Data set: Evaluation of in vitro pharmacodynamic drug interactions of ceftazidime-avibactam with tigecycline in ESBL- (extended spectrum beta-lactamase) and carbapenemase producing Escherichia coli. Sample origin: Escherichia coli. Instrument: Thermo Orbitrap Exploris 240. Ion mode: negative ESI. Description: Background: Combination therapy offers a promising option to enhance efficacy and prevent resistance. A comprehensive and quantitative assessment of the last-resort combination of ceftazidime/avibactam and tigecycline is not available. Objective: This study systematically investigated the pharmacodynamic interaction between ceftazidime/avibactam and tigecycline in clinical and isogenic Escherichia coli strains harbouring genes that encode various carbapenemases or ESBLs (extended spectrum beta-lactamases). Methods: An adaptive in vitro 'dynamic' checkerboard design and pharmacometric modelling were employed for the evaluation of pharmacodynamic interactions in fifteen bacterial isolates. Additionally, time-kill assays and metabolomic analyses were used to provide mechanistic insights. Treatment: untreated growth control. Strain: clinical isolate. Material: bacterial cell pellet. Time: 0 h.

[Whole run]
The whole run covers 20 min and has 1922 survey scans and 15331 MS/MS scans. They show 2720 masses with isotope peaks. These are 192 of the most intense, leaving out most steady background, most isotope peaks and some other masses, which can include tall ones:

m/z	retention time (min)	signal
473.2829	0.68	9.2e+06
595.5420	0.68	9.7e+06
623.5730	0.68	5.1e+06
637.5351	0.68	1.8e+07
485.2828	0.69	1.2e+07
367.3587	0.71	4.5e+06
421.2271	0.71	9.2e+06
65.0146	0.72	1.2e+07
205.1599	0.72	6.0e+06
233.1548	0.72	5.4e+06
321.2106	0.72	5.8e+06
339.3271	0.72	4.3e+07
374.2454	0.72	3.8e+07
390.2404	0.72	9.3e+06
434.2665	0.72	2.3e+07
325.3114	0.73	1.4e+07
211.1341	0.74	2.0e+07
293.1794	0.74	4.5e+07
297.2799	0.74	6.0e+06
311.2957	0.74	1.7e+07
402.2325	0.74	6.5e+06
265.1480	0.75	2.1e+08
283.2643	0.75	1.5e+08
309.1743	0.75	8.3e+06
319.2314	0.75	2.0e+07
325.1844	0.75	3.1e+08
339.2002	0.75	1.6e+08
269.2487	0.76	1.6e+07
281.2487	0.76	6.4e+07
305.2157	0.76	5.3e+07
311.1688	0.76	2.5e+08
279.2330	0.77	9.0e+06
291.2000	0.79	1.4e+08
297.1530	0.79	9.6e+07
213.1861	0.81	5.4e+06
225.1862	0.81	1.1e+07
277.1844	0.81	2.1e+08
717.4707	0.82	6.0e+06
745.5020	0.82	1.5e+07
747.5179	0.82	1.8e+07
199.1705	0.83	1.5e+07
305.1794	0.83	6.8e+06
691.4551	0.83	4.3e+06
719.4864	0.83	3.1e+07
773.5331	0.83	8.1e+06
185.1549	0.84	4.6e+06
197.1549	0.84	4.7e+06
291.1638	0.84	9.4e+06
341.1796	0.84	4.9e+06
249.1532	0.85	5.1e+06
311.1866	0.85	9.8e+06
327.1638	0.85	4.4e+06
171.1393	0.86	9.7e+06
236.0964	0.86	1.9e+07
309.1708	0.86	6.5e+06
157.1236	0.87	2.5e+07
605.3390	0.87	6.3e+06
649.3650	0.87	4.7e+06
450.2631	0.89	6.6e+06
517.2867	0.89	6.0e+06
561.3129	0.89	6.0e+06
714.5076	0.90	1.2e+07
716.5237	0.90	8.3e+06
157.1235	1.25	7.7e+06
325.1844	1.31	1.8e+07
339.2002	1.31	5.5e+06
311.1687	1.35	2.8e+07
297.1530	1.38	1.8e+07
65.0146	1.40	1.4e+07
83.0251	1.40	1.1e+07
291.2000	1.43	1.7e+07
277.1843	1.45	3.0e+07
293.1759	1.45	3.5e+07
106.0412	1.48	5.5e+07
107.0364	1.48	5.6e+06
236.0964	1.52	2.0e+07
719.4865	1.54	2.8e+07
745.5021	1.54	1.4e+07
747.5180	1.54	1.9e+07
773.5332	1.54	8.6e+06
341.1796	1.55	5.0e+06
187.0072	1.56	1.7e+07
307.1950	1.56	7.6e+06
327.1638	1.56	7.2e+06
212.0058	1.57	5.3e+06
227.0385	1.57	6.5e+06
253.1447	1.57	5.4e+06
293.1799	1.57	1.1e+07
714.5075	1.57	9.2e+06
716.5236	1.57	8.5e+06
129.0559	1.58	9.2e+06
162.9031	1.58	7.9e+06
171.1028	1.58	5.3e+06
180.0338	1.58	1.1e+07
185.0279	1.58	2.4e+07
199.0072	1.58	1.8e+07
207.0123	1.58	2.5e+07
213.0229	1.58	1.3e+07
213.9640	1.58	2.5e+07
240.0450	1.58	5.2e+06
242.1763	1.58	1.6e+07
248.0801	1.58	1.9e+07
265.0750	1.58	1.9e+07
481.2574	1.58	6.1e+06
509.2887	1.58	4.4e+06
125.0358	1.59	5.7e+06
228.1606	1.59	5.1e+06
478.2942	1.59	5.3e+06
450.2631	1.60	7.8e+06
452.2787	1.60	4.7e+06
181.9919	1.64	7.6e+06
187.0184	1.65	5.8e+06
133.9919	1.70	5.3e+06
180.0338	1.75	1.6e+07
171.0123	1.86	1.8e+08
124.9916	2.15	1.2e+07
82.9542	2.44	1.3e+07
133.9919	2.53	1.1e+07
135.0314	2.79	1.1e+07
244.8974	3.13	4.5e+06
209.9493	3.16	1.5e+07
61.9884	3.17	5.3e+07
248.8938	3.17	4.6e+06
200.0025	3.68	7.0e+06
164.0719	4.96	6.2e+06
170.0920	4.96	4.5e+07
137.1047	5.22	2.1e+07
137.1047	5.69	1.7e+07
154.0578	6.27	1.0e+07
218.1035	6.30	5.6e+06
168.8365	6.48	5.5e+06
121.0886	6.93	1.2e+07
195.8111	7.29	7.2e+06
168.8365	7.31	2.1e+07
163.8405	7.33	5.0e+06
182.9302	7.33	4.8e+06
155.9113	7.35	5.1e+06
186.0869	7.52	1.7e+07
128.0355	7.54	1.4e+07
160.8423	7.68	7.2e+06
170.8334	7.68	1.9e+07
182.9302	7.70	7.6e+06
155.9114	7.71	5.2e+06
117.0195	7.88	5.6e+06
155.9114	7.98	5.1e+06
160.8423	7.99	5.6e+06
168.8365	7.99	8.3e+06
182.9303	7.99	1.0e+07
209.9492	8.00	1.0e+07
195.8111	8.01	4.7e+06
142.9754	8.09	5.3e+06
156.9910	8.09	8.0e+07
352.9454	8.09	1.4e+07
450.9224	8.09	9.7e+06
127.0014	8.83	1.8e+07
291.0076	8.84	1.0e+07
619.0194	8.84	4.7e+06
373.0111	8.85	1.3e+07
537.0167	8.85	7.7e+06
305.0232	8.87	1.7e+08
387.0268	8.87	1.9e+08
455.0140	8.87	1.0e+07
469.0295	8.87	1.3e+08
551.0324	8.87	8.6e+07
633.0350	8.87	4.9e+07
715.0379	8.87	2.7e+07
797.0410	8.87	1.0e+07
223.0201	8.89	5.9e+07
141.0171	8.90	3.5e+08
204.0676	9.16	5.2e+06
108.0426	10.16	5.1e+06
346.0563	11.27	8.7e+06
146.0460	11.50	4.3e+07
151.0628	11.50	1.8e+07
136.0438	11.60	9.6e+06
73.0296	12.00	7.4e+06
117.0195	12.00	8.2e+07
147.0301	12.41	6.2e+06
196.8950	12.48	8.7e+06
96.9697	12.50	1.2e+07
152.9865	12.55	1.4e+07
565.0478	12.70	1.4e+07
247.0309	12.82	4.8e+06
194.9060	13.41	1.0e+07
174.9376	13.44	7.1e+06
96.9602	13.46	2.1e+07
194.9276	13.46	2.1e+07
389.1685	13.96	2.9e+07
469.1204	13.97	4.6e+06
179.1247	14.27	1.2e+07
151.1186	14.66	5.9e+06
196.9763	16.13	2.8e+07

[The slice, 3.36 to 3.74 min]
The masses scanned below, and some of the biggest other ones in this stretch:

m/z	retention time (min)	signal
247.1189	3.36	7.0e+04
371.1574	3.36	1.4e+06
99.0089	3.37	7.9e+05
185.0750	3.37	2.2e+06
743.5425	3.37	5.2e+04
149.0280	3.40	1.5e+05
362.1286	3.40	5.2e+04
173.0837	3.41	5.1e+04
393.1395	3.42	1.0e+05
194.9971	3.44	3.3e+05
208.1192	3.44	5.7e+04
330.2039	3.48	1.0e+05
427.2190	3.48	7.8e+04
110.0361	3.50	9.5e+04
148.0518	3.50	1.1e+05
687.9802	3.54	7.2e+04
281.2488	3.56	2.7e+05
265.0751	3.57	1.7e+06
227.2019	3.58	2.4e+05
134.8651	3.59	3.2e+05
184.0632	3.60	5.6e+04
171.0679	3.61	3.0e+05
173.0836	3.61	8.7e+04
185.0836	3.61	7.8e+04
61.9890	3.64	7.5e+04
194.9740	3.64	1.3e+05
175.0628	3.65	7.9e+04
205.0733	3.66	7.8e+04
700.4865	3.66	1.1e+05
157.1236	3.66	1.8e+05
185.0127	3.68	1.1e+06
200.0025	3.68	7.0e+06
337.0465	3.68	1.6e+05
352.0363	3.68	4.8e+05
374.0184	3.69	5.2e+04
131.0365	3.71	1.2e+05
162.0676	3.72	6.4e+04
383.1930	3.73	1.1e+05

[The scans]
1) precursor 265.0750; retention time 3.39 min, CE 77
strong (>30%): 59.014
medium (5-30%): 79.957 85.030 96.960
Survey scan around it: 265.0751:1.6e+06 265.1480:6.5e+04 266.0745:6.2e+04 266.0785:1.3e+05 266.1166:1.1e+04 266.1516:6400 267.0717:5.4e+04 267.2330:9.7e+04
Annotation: C10H17O6S-; most likely C10H18O6S as [M-H]-. No structure assigned. This scan alone may not settle the call.

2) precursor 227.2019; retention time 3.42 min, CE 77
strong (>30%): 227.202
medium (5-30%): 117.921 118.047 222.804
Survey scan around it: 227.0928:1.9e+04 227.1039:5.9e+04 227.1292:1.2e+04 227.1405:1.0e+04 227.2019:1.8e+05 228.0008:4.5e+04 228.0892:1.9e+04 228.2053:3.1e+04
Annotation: The ion is C14H27O2-.

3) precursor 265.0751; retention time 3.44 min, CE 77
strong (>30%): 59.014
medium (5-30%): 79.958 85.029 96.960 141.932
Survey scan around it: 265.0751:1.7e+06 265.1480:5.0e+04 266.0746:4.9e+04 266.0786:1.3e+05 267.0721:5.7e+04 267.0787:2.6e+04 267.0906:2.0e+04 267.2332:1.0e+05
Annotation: C10H17O6S-; most likely C10H18O6S as [M-H]-. No structure assigned. This scan alone may not settle the call.

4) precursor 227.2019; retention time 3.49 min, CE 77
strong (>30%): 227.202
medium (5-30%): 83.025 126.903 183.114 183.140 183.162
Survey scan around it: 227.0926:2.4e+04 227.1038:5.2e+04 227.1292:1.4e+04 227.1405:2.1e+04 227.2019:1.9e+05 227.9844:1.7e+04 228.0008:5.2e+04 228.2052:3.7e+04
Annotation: C14H27O2-; most likely C14H28O2 as [M-H]-. No structure assigned.

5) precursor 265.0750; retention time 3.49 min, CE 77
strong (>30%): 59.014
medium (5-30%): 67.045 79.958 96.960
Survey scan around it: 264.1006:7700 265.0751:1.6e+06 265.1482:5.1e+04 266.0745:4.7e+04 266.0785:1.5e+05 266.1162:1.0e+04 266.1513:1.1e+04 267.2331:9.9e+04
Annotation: C10H17O6S-; most likely C10H18O6S as [M-H]-. No structure assigned. This scan alone may not settle the call.

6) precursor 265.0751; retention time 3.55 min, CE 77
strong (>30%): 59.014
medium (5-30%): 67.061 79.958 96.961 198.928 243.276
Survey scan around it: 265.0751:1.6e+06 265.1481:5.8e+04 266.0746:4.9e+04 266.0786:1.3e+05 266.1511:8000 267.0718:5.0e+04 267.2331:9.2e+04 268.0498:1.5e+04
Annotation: C10H17O6S-; most likely C10H18O6S as [M-H]-. No structure assigned. This scan alone may not settle the call.

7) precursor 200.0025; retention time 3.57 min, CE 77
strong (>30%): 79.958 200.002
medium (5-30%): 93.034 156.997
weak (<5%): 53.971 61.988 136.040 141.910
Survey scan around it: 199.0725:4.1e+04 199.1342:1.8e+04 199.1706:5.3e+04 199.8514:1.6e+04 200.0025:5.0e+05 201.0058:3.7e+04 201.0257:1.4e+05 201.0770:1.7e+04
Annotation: Losses from the precursor: HNCO to 156.997. Peaks explained: 156.997 C6H5O3S-, 136.040 C7H6NO2-, 93.034 C6H5O-. Likely 2-carbamoylbenzenesulfonic acid, NC(=O)c1ccccc1S(=O)(=O)O (C7H7NO4S, [M-H]-). Class: Benzene and substituted derivatives.
Possible structures for C7H7NO4S [M-H]- (probability):
  2-carbamoylbenzenesulfonic acid, NC(=O)c1ccccc1S(=O)(=O)O: 76%
  not listed: 24%

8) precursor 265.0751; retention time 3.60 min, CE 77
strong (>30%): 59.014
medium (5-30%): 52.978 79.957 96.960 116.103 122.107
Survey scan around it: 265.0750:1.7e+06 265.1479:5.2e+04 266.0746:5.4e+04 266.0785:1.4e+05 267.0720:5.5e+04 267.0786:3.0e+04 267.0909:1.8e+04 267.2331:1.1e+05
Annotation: C10H17O6S-; most likely C10H18O6S as [M-H]-. No structure assigned. This scan alone may not settle the call.

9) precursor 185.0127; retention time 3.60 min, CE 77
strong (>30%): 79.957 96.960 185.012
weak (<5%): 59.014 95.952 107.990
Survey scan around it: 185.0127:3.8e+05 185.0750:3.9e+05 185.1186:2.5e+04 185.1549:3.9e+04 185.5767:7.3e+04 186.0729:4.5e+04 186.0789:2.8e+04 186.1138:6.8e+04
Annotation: Likely inorganic or metal-containing ion. The spectrum may be mixed.

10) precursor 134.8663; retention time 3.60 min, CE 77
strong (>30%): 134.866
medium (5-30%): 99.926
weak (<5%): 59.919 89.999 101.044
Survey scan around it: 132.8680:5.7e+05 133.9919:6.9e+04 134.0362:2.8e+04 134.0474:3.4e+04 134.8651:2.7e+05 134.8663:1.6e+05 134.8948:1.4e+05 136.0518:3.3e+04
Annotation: Likely inorganic or metal-containing ion. The spectrum may be mixed.

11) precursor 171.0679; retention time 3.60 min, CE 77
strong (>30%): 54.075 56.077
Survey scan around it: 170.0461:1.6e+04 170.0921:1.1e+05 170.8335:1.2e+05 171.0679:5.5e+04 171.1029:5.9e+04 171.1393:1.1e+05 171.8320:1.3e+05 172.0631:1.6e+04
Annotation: The ion is C9H7N4-. This scan alone may not settle the call. The spectrum may be mixed.

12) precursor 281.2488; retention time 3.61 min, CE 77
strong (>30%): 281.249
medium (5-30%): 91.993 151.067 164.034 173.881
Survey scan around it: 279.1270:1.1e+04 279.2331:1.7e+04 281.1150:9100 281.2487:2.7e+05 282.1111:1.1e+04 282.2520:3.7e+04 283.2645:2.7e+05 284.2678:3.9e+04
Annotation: The ion is C18H33O2-. May be an in-source fragment.

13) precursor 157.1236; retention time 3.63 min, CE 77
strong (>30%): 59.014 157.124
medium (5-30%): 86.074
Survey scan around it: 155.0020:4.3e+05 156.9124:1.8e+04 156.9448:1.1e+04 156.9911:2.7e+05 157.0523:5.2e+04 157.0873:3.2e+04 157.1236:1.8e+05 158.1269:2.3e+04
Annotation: C9H17O2-; most likely C9H18O2 as [M-H]-. No structure assigned. This scan alone may not settle the call. The spectrum may be mixed.
Possible structures for C9H18O2 [M-H]- (probability):
  Heptyl acetate, CCCCCCCOC(C)=O: 31%
  not listed: 69%

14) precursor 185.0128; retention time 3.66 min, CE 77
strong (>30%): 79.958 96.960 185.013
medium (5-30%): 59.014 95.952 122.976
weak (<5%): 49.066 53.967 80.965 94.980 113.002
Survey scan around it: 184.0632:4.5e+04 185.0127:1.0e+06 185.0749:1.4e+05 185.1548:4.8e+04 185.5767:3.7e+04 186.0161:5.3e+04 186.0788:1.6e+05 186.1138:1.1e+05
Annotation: C4H9O6S-; most likely C4H10O6S as [M-H]-. No structure assigned. Class: Organic sulfuric acids and derivatives.
Possible structures for C4H10O6S [M-H]- (probability):
  2-(2-hydroxyethoxy)ethyl hydrogen sulfate, O=S(=O)(O)OCCOCCO (in silico): 20%
  not listed: 80%

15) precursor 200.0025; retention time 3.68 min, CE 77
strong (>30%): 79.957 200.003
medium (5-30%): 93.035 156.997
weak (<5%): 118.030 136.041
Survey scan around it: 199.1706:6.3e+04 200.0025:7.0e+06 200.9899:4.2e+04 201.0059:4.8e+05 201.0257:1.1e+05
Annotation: Fragment formulas: 156.997 C6H5O3S-, 136.041 C7H6NO2-, 93.035 C6H5O-. The ion is C7H6NO4S-. Class: Benzene and substituted derivatives.

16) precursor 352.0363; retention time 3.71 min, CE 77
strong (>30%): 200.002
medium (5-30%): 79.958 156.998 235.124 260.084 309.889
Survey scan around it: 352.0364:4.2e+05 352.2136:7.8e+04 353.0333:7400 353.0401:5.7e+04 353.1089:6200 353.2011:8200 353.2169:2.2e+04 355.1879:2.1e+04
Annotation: No confident formula. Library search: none.

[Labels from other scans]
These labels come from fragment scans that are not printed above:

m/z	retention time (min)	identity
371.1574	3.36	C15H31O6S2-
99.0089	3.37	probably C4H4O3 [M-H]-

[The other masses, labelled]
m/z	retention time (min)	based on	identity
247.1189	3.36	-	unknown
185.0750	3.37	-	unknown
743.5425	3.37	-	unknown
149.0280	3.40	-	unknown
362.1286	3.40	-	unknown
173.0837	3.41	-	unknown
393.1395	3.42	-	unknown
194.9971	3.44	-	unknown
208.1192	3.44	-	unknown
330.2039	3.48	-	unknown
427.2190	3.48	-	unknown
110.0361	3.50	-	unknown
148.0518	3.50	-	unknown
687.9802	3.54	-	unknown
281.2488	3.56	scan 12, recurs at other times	probably C18H33O2- (perhaps background, or a peak's tail)
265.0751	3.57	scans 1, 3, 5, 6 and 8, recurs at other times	probably C10H18O6S [M-H]- (perhaps background, or a peak's tail)
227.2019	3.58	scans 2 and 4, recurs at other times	probably C14H28O2 [M-H]- (perhaps background, or a peak's tail)
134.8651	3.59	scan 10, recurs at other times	probably an inorganic or metal-containing ion (perhaps background, or a peak's tail)
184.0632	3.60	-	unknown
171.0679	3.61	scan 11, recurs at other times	probably C9H7N4- (the spectrum may be mixed) (perhaps background, or a peak's tail)
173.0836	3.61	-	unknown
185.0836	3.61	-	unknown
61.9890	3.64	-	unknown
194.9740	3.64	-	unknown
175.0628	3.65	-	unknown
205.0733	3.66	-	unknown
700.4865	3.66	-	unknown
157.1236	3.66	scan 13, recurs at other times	probably C9H18O2 [M-H]- (the spectrum may be mixed) (perhaps background, or a peak's tail)
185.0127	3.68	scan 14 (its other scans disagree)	probably C4H10O6S [M-H]-
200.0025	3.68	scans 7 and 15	likely 2-carbamoylbenzenesulfonic acid, C7H7NO4S [M-H]-
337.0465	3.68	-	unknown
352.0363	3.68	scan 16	unknown
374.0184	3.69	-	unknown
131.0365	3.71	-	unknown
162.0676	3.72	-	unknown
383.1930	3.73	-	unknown